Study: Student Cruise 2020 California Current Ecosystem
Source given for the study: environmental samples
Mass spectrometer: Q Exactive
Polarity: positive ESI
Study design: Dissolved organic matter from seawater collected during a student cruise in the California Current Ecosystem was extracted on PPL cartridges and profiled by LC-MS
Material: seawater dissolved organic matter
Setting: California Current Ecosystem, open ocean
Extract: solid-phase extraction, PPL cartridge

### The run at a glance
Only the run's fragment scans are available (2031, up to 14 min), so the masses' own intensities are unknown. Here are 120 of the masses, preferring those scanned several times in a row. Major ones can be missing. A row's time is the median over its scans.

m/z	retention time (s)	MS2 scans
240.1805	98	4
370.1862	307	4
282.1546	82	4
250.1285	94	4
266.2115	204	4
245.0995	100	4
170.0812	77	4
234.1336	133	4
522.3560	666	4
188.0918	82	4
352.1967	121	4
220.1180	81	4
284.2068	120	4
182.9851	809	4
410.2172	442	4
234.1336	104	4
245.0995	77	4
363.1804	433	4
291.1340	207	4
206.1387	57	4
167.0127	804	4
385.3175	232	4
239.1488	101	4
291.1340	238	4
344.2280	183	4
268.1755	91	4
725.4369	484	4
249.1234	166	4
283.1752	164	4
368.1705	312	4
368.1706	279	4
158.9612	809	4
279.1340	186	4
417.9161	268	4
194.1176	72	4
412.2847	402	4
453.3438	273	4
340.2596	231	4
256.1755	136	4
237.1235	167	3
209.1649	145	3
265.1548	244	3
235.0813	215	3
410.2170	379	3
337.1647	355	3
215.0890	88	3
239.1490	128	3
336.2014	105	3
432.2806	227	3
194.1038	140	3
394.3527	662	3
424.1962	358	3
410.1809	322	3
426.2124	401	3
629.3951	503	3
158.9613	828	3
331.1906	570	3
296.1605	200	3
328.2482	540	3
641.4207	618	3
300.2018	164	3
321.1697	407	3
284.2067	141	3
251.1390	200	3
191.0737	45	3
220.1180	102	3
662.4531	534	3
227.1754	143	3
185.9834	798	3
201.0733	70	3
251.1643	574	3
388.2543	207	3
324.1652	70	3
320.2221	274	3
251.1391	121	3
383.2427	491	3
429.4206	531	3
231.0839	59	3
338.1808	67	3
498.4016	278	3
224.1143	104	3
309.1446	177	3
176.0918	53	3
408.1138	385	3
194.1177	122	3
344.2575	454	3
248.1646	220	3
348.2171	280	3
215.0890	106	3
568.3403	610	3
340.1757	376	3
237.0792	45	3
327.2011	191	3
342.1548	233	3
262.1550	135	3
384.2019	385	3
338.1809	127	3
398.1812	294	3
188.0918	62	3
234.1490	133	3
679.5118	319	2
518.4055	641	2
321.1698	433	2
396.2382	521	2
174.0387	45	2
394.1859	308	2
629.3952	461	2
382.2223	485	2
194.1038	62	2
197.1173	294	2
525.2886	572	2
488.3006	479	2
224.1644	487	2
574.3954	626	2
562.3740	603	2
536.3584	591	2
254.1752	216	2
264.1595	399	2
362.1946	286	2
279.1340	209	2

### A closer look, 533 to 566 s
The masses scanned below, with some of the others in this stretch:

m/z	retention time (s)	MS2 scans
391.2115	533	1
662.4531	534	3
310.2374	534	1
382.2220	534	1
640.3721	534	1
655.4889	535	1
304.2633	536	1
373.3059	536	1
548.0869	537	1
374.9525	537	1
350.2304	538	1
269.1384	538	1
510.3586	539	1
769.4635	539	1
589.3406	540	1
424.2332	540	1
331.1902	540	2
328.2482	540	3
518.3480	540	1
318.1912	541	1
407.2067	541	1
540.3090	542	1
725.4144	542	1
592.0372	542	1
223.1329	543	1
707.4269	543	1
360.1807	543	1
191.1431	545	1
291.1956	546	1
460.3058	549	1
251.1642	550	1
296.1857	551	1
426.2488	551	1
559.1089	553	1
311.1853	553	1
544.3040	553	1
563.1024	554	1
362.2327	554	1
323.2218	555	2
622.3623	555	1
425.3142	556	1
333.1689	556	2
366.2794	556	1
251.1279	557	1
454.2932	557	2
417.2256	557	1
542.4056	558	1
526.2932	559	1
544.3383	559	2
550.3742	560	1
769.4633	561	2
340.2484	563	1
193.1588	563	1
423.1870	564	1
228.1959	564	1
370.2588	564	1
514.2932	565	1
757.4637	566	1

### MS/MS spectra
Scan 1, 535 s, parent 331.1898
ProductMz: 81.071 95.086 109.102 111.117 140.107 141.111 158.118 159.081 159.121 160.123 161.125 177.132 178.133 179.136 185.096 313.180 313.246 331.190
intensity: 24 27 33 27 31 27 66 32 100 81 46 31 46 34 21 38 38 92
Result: Best ion formula, uncertain: C20H27O4+.

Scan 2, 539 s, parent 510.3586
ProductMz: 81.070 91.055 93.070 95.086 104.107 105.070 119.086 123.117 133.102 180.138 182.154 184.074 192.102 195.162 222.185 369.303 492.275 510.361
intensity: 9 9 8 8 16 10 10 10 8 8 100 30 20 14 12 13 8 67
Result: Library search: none. Tentative formulas, best first: C32H48NO4+, score 0.75. Under C32H48NO4+: assigned product ions: 192.102 C11H14NO2+, 182.154 C11H20NO+, 180.138 C11H18NO+, 123.117 C9H15+, 119.086 C9H11+, 105.070 C8H9+, 104.107 C5H14NO+, 95.086 C7H11+, 93.070 C7H9+, 91.055 C7H7+, 81.070 C6H9+.

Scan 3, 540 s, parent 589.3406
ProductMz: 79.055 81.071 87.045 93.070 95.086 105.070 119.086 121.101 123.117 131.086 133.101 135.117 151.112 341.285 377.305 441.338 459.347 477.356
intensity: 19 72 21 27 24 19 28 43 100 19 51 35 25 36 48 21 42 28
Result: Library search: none. No confident formula. Fragments with one fitting formula: 135.117 C10H15+, 131.086 C10H11+, 123.117 C9H15+, 121.101 C9H13+, 119.086 C9H11+, 105.070 C8H9+, 95.086 C7H11+, 93.070 C7H9+, 87.045 C4H7O2+, 81.071 C6H9+, 79.055 C6H7+.

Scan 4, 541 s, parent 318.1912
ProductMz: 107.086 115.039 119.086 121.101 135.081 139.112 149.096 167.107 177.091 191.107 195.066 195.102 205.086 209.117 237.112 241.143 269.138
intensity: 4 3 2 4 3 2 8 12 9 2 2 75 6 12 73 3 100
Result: C15H28NO6+; most likely C15H24O6 as [M+NH4]+. No structure assigned.

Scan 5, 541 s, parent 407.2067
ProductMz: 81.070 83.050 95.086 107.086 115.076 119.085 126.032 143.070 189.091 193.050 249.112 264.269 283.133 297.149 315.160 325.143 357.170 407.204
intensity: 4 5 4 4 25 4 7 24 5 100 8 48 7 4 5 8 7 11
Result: C22H31O7+; most likely C22H30O7 as [M+H]+. No structure assigned. Confidence 0.90.
Peak assignments:
- 407.204 = precursor
- 357.170 = C21H25O5+
- 315.160 = C19H23O4+
- 297.149 = C19H21O3+
- 193.050 = C10H9O4+
- 189.091 = C12H13O2+
- 143.070 = C7H11O3+
- 119.085 = C9H11+
- 115.076 = C6H11O2+
- 107.086 = C8H11+
- 95.086 = C7H11+
- 83.050 = C5H7O+
- 81.070 = C6H9+

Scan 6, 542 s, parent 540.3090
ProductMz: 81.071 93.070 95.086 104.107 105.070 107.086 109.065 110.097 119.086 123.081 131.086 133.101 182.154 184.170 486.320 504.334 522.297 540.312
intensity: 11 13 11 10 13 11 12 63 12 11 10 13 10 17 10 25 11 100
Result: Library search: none. Tentative formulas, best first: C29H47ClNO6+, score 0.10. Mass differences fit HCl to 504.334. Fragments with one fitting formula: 131.086 C10H11+, 123.081 C8H11O+, 119.086 C9H11+, 110.097 C7H12N+, 109.065 C7H9O+, 107.086 C8H11+, 105.070 C8H9+, 104.107 C5H14NO+, 95.086 C7H11+, 93.070 C7H9+, 81.071 C6H9+. Commonly read as 104.107 (choline), though other structures fit.

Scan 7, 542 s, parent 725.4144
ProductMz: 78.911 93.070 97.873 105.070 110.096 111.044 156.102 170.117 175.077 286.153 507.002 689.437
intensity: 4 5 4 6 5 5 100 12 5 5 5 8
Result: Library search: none. No confident formula. Fragments with one fitting formula: 111.044 C6H7O2+, 110.096 C7H12N+, 105.070 C8H9+.

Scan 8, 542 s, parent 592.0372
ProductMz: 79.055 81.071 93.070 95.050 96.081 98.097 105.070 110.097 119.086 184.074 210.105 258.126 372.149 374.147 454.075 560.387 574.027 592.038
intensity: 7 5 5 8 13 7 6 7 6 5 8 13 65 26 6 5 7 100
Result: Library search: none. No confident formula. Mass differences fit H2O to 574.027. Fragments with one fitting formula: 119.086 C9H11+, 110.097 C7H12N+, 105.070 C8H9+, 98.097 C6H12N+, 96.081 C6H10N+, 95.050 C6H7O+, 93.070 C7H9+, 81.071 C6H9+, 79.055 C6H7+.

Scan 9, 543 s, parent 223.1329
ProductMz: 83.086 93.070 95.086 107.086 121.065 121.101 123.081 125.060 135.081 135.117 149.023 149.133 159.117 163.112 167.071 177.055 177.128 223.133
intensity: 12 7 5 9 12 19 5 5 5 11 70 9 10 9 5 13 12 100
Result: The ion is C13H19O3+. Possibly formed in the source. Confidence 1.00.
Peak assignments:
- 223.133 = precursor
- 177.128 = C12H17O+
- 167.071 = C9H11O3+
- 163.112 = C11H15O+
- 159.117 = C12H15+
- 149.133 = C11H17+
- 135.117 = C10H15+
- 135.081 = C9H11O+
- 125.060 = C7H9O2+
- 123.081 = C8H11O+
- 121.101 = C9H13+
- 121.065 = C8H9O+
- 107.086 = C8H11+
- 95.086 = C7H11+
- 93.070 = C7H9+
- 83.086 = C6H11+

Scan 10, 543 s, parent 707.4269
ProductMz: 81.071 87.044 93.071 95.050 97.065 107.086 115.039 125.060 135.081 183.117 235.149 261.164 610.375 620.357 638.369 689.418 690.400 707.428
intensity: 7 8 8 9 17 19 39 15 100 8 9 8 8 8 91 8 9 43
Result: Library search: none. Tentative formulas, best first: C41H59N2O8+, score 0.65. The first would be C41H58N2O8 as [M+H]+. Under C41H59N2O8+: assigned ions: 690.400 C41H56NO8+, 689.418 C41H57N2O7+, 638.369 C37H52NO8+, 610.375 C36H52NO7+, 235.149 C18H19+, 183.117 C14H15+, 135.081 C9H11O+, 125.060 C7H9O2+, 115.039 C5H7O3+, 107.086 C8H11+, 97.065 C6H9O+, 95.050 C6H7O+, 93.071 C7H9+, 87.044 C4H7O2+, 81.071 C6H9+.

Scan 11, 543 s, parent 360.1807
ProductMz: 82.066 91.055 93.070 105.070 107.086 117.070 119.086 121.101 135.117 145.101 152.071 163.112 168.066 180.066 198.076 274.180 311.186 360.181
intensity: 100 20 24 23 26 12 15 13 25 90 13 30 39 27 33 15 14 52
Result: C20H26NO5+; most likely C20H25NO5 as [M+H]+. No structure assigned. Confidence 0.85.
Peak assignments:
- 360.181 = precursor
- 274.180 = C17H24NO2+
- 198.076 = C9H12NO4+
- 180.066 = C9H10NO3+
- 168.066 = C8H10NO3+
- 163.112 = C11H15O+
- 152.071 = C8H10NO2+
- 145.101 = C11H13+
- 135.117 = C10H15+
- 121.101 = C9H13+
- 119.086 = C9H11+
- 117.070 = C9H9+
- 107.086 = C8H11+
- 105.070 = C8H9+
- 93.070 = C7H9+
- 91.055 = C7H7+
- 82.066 = C5H8N+

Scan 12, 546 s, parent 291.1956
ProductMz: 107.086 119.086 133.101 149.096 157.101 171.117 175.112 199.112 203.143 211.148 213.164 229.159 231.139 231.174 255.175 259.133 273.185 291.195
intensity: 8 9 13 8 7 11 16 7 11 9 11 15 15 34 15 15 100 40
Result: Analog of parthenolide (C=C1C(=O)OC2C1CCC(C)=CCCC1(C)OC21); mass difference +42.0470, +C3H6. 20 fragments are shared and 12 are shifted. Formula C18H26O3, [M+H]+. The link is tentative.
Peak assignments:
- 291.195 = precursor
- 273.185 = C18H25O2+
- 255.175 = C18H23O+
- 231.174 = C16H23O+
- 231.139 = C15H19O2+
- 213.164 = C16H21+
- 203.143 = C14H19O+
- 175.112 = C12H15O+
- 171.117 = C13H15+
- 157.101 = C12H13+
- 119.086 = C9H11+
- 107.086 = C8H11+

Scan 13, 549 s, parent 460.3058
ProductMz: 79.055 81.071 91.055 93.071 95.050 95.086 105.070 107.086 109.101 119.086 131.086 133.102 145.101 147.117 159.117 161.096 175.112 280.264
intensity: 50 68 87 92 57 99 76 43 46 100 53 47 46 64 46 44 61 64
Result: The ion is C27H42NO5+. Confidence 0.99.
Peak assignments:
- 280.264 = C18H34NO+
- 175.112 = C12H15O+
- 161.096 = C11H13O+
- 159.117 = C12H15+
- 147.117 = C11H15+
- 145.101 = C11H13+
- 131.086 = C10H11+
- 119.086 = C9H11+
- 109.101 = C8H13+
- 107.086 = C8H11+
- 105.070 = C8H9+
- 95.086 = C7H11+
- 95.050 = C6H7O+
- 93.071 = C7H9+
- 91.055 = C7H7+
- 81.071 = C6H9+
- 79.055 = C6H7+

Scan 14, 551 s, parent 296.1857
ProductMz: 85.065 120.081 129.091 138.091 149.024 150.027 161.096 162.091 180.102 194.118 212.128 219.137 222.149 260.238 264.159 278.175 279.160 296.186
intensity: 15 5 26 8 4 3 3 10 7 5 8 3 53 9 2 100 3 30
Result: The ion is C16H26NO4+. Confidence 1.00.
Peak assignments:
- 296.186 = precursor
- 278.175 = C16H24NO3+
- 222.149 = C13H20NO2+
- 212.128 = C11H18NO3+
- 194.118 = C11H16NO2+
- 180.102 = C10H14NO2+
- 162.091 = C10H12NO+
- 149.024 = C8H5O3+
- 138.091 = C8H12NO+
- 129.091 = C7H13O2+
- 120.081 = C8H10N+
- 85.065 = C5H9O+

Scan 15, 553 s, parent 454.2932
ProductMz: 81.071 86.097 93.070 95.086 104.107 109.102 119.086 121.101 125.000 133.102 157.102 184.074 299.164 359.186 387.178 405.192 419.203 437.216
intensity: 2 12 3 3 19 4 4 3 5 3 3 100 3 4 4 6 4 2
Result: Lipid: LPC 13:0 (C21H44NO7P, [M+H]+).
Peak assignments:
- 184.074 = C5H15NO4P+
- 125.000 = C2H6O4P+
- 104.107 = C5H14NO+
- 86.097 = C5H12N+

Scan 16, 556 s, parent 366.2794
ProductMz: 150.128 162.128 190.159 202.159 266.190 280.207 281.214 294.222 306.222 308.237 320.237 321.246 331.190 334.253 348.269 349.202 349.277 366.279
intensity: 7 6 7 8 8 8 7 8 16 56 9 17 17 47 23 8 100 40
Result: C25H36NO+; most likely C25H35NO as [M+H]+. No structure assigned. Confidence 0.84.
Peak assignments:
- 366.279 = precursor
- 349.277 = C25H35N+•
- 334.253 = C24H32N+
- 321.246 = C23H31N+•
- 320.237 = C23H30N+
- 308.237 = C22H30N+
- 306.222 = C22H28N+
- 280.207 = C20H26N+
- 202.159 = C14H20N+
- 190.159 = C13H20N+
- 162.128 = C11H16N+
- 150.128 = C10H16N+

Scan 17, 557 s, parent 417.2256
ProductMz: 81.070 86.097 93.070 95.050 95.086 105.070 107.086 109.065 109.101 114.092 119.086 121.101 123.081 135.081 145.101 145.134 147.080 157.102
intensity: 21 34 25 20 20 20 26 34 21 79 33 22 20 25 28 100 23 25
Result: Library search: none. No confident formula. Fragments with one fitting formula: 157.102 C12H13+, 145.134 C7H17N2O+, 145.101 C11H13+, 135.081 C9H11O+, 123.081 C8H11O+, 121.101 C9H13+, 119.086 C9H11+, 114.092 C6H12NO+, 109.101 C8H13+, 109.065 C7H9O+, 107.086 C8H11+, 105.070 C8H9+, 95.086 C7H11+, 95.050 C6H7O+, 93.070 C7H9+, 86.097 C5H12N+, 81.070 C6H9+. Commonly read as 86.097 (leucine or isoleucine immonium), though other structures fit.

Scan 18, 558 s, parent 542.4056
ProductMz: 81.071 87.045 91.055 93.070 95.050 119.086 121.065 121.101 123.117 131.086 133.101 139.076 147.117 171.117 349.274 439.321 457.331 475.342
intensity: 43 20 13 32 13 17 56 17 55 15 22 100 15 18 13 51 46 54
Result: C30H56NO7+; most likely C30H52O7 as [M+NH4]+. No structure assigned. Confidence 0.96.
Peak assignments:
- 475.342 = C29H47O5+
- 457.331 = C29H45O4+
- 439.321 = C29H43O3+
- 349.274 = C22H37O3+
- 171.117 = C13H15+
- 147.117 = C11H15+
- 139.076 = C8H11O2+
- 131.086 = C10H11+
- 123.117 = C9H15+
- 121.101 = C9H13+
- 121.065 = C8H9O+
- 119.086 = C9H11+
- 95.050 = C6H7O+
- 93.070 = C7H9+
- 91.055 = C7H7+
- 87.045 = C4H7O2+
- 81.071 = C6H9+

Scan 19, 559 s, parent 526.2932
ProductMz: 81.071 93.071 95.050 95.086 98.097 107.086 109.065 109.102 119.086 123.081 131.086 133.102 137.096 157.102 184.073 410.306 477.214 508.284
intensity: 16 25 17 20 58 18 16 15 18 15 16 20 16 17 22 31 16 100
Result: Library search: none. Tentative formulas, best first: C27H45NO7P+, score 0.88. The first would be C27H44NO7P as [M+H]+. Under C27H45NO7P+: assigned ions: 508.284 C27H43NO6P+, 184.073 C5H15NO4P+, 157.102 C12H13+, 137.096 C9H13O+, 131.086 C10H11+, 123.081 C8H11O+, 119.086 C9H11+, 109.102 C8H13+, 109.065 C7H9O+, 107.086 C8H11+, 98.097 C6H12N+, 95.086 C7H11+, 95.050 C6H7O+, 93.071 C7H9+, 81.071 C6H9+. Mass differences fit H2O to 508.284.

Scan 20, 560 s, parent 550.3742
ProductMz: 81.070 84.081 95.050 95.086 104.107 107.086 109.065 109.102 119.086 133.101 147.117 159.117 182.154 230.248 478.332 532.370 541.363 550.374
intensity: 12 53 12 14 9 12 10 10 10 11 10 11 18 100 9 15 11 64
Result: Best ion formula, uncertain: C31H52NO7+. Confidence 0.85.
Peak assignments:
- 550.374 = precursor
- 478.332 = C31H44NO3+
- 230.248 = C14H32NO+
- 182.154 = C11H20NO+
- 159.117 = C12H15+
- 147.117 = C11H15+
- 119.086 = C9H11+
- 109.102 = C8H13+
- 109.065 = C7H9O+
- 107.086 = C8H11+
- 104.107 = C5H14NO+
- 95.086 = C7H11+
- 95.050 = C6H7O+
- 84.081 = C5H10N+
- 81.070 = C6H9+

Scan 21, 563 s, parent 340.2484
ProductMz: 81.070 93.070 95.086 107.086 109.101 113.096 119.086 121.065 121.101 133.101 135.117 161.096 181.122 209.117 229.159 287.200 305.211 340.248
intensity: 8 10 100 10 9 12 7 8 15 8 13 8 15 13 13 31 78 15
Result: C19H34NO4+; most likely C19H30O4 as [M+NH4]+. No structure assigned. Confidence 0.99.
Peak assignments:
- 340.248 = precursor
- 229.159 = C16H21O+
- 209.117 = C12H17O3+
- 181.122 = C11H17O2+
- 161.096 = C11H13O+
- 135.117 = C10H15+
- 121.101 = C9H13+
- 121.065 = C8H9O+
- 119.086 = C9H11+
- 113.096 = C7H13O+
- 109.101 = C8H13+
- 107.086 = C8H11+
- 95.086 = C7H11+
- 93.070 = C7H9+
- 81.070 = C6H9+

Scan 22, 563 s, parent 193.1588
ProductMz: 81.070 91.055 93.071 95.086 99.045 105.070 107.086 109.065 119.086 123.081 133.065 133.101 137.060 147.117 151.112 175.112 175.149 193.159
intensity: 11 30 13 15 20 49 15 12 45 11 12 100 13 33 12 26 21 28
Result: The ion is C13H21O+. Possibly formed in the source. Confidence 1.00.
Peak assignments:
- 193.159 = precursor
- 175.149 = C13H19+
- 151.112 = C10H15O+
- 147.117 = C11H15+
- 123.081 = C8H11O+
- 119.086 = C9H11+
- 109.065 = C7H9O+
- 107.086 = C8H11+
- 105.070 = C8H9+
- 95.086 = C7H11+
- 93.071 = C7H9+
- 91.055 = C7H7+
- 81.070 = C6H9+

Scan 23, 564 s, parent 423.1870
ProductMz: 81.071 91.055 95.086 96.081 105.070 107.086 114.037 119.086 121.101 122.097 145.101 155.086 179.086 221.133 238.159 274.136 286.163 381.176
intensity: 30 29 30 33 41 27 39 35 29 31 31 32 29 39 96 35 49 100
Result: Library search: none. No confident formula. Fragments with one fitting formula: 155.086 C12H11+, 145.101 C11H13+, 122.097 C8H12N+, 121.101 C9H13+, 119.086 C9H11+, 107.086 C8H11+, 105.070 C8H9+, 96.081 C6H10N+, 95.086 C7H11+, 91.055 C7H7+, 81.071 C6H9+. Commonly read as 91.055 (benzyl or tropylium), though other structures fit.

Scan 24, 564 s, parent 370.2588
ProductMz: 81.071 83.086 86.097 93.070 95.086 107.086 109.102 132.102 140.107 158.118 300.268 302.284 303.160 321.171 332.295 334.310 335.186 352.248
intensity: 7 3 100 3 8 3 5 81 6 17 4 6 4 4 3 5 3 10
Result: C20H36NO5+; most likely C20H35NO5 as [M+H]+. No structure assigned. Confidence 0.81. Likely class: Carboxylic acids and derivatives.
Peak assignments:
- 352.248 = C20H34NO4+
- 158.118 = C8H16NO2+
- 140.107 = C8H14NO+
- 132.102 = C6H14NO2+
- 109.102 = C8H13+
- 95.086 = C7H11+
- 86.097 = C5H12N+
- 81.071 = C6H9+

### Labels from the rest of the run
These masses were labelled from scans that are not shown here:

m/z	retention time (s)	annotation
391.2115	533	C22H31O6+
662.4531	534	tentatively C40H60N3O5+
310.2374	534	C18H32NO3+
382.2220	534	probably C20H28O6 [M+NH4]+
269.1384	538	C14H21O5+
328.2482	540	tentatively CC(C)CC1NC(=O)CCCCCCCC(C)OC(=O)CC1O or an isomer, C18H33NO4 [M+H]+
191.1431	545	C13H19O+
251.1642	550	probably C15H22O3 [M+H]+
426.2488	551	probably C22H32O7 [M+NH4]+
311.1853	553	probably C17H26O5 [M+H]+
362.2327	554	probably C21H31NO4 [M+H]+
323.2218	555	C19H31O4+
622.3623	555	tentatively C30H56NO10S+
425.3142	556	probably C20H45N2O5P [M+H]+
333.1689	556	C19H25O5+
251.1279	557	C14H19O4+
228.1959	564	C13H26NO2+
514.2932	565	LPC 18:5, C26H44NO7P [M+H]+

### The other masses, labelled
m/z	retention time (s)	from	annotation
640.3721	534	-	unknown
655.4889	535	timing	probably [2M+H]+ of the molecule that gives 328.2482 (tentatively CC(C)CC1NC(=O)CCCCCCCC(C)OC(=O)CC1O or an isomer)
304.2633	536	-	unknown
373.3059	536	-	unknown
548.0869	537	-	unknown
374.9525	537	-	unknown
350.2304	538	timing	probably [M+Na]+ of the molecule that gives 328.2482 (tentatively CC(C)CC1NC(=O)CCCCCCCC(C)OC(=O)CC1O or an isomer)
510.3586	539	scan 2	unknown
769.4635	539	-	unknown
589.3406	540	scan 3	unknown
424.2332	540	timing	probably [M+NH4]+ of the molecule that gives 407.2067 (C22H30O7)
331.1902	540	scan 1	tentatively C20H27O4+
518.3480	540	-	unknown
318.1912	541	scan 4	probably C15H24O6 [M+NH4]+
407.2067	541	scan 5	probably C22H30O7 [M+H]+
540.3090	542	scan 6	unknown
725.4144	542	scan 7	unknown
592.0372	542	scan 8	unknown
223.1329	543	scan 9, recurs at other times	C13H19O3+ (perhaps background, or a peak's tail)
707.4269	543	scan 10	unknown
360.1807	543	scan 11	probably C20H25NO5 [M+H]+
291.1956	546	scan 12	probably C18H26O3 [M+H]+
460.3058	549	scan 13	C27H42NO5+
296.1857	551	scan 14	C16H26NO4+
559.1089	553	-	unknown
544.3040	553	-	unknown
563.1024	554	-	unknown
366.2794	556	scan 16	probably C25H35NO [M+H]+
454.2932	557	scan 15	LPC 13:0, C21H44NO7P [M+H]+
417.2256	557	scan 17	unknown
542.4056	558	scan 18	probably C30H52O7 [M+NH4]+
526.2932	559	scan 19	unknown
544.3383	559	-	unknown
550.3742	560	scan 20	tentatively C31H52NO7+
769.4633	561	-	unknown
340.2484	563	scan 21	probably C19H30O4 [M+NH4]+
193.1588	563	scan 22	C13H21O+
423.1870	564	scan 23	unknown
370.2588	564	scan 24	probably C20H35NO5 [M+H]+
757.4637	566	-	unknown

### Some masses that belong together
- At 540 s, 3 masses probably come from one molecule, tentatively CC(C)CC1NC(=O)CCCCCCCC(C)OC(=O)CC1O or an isomer (C18H33NO4): 328.2482 [M+H]+, 350.2304 [M+Na]+ and 655.4889 [2M+H]+.
- At 541 s, 2 masses probably come from one molecule, C22H30O7: 407.2067 [M+H]+ and 424.2332 [M+NH4]+.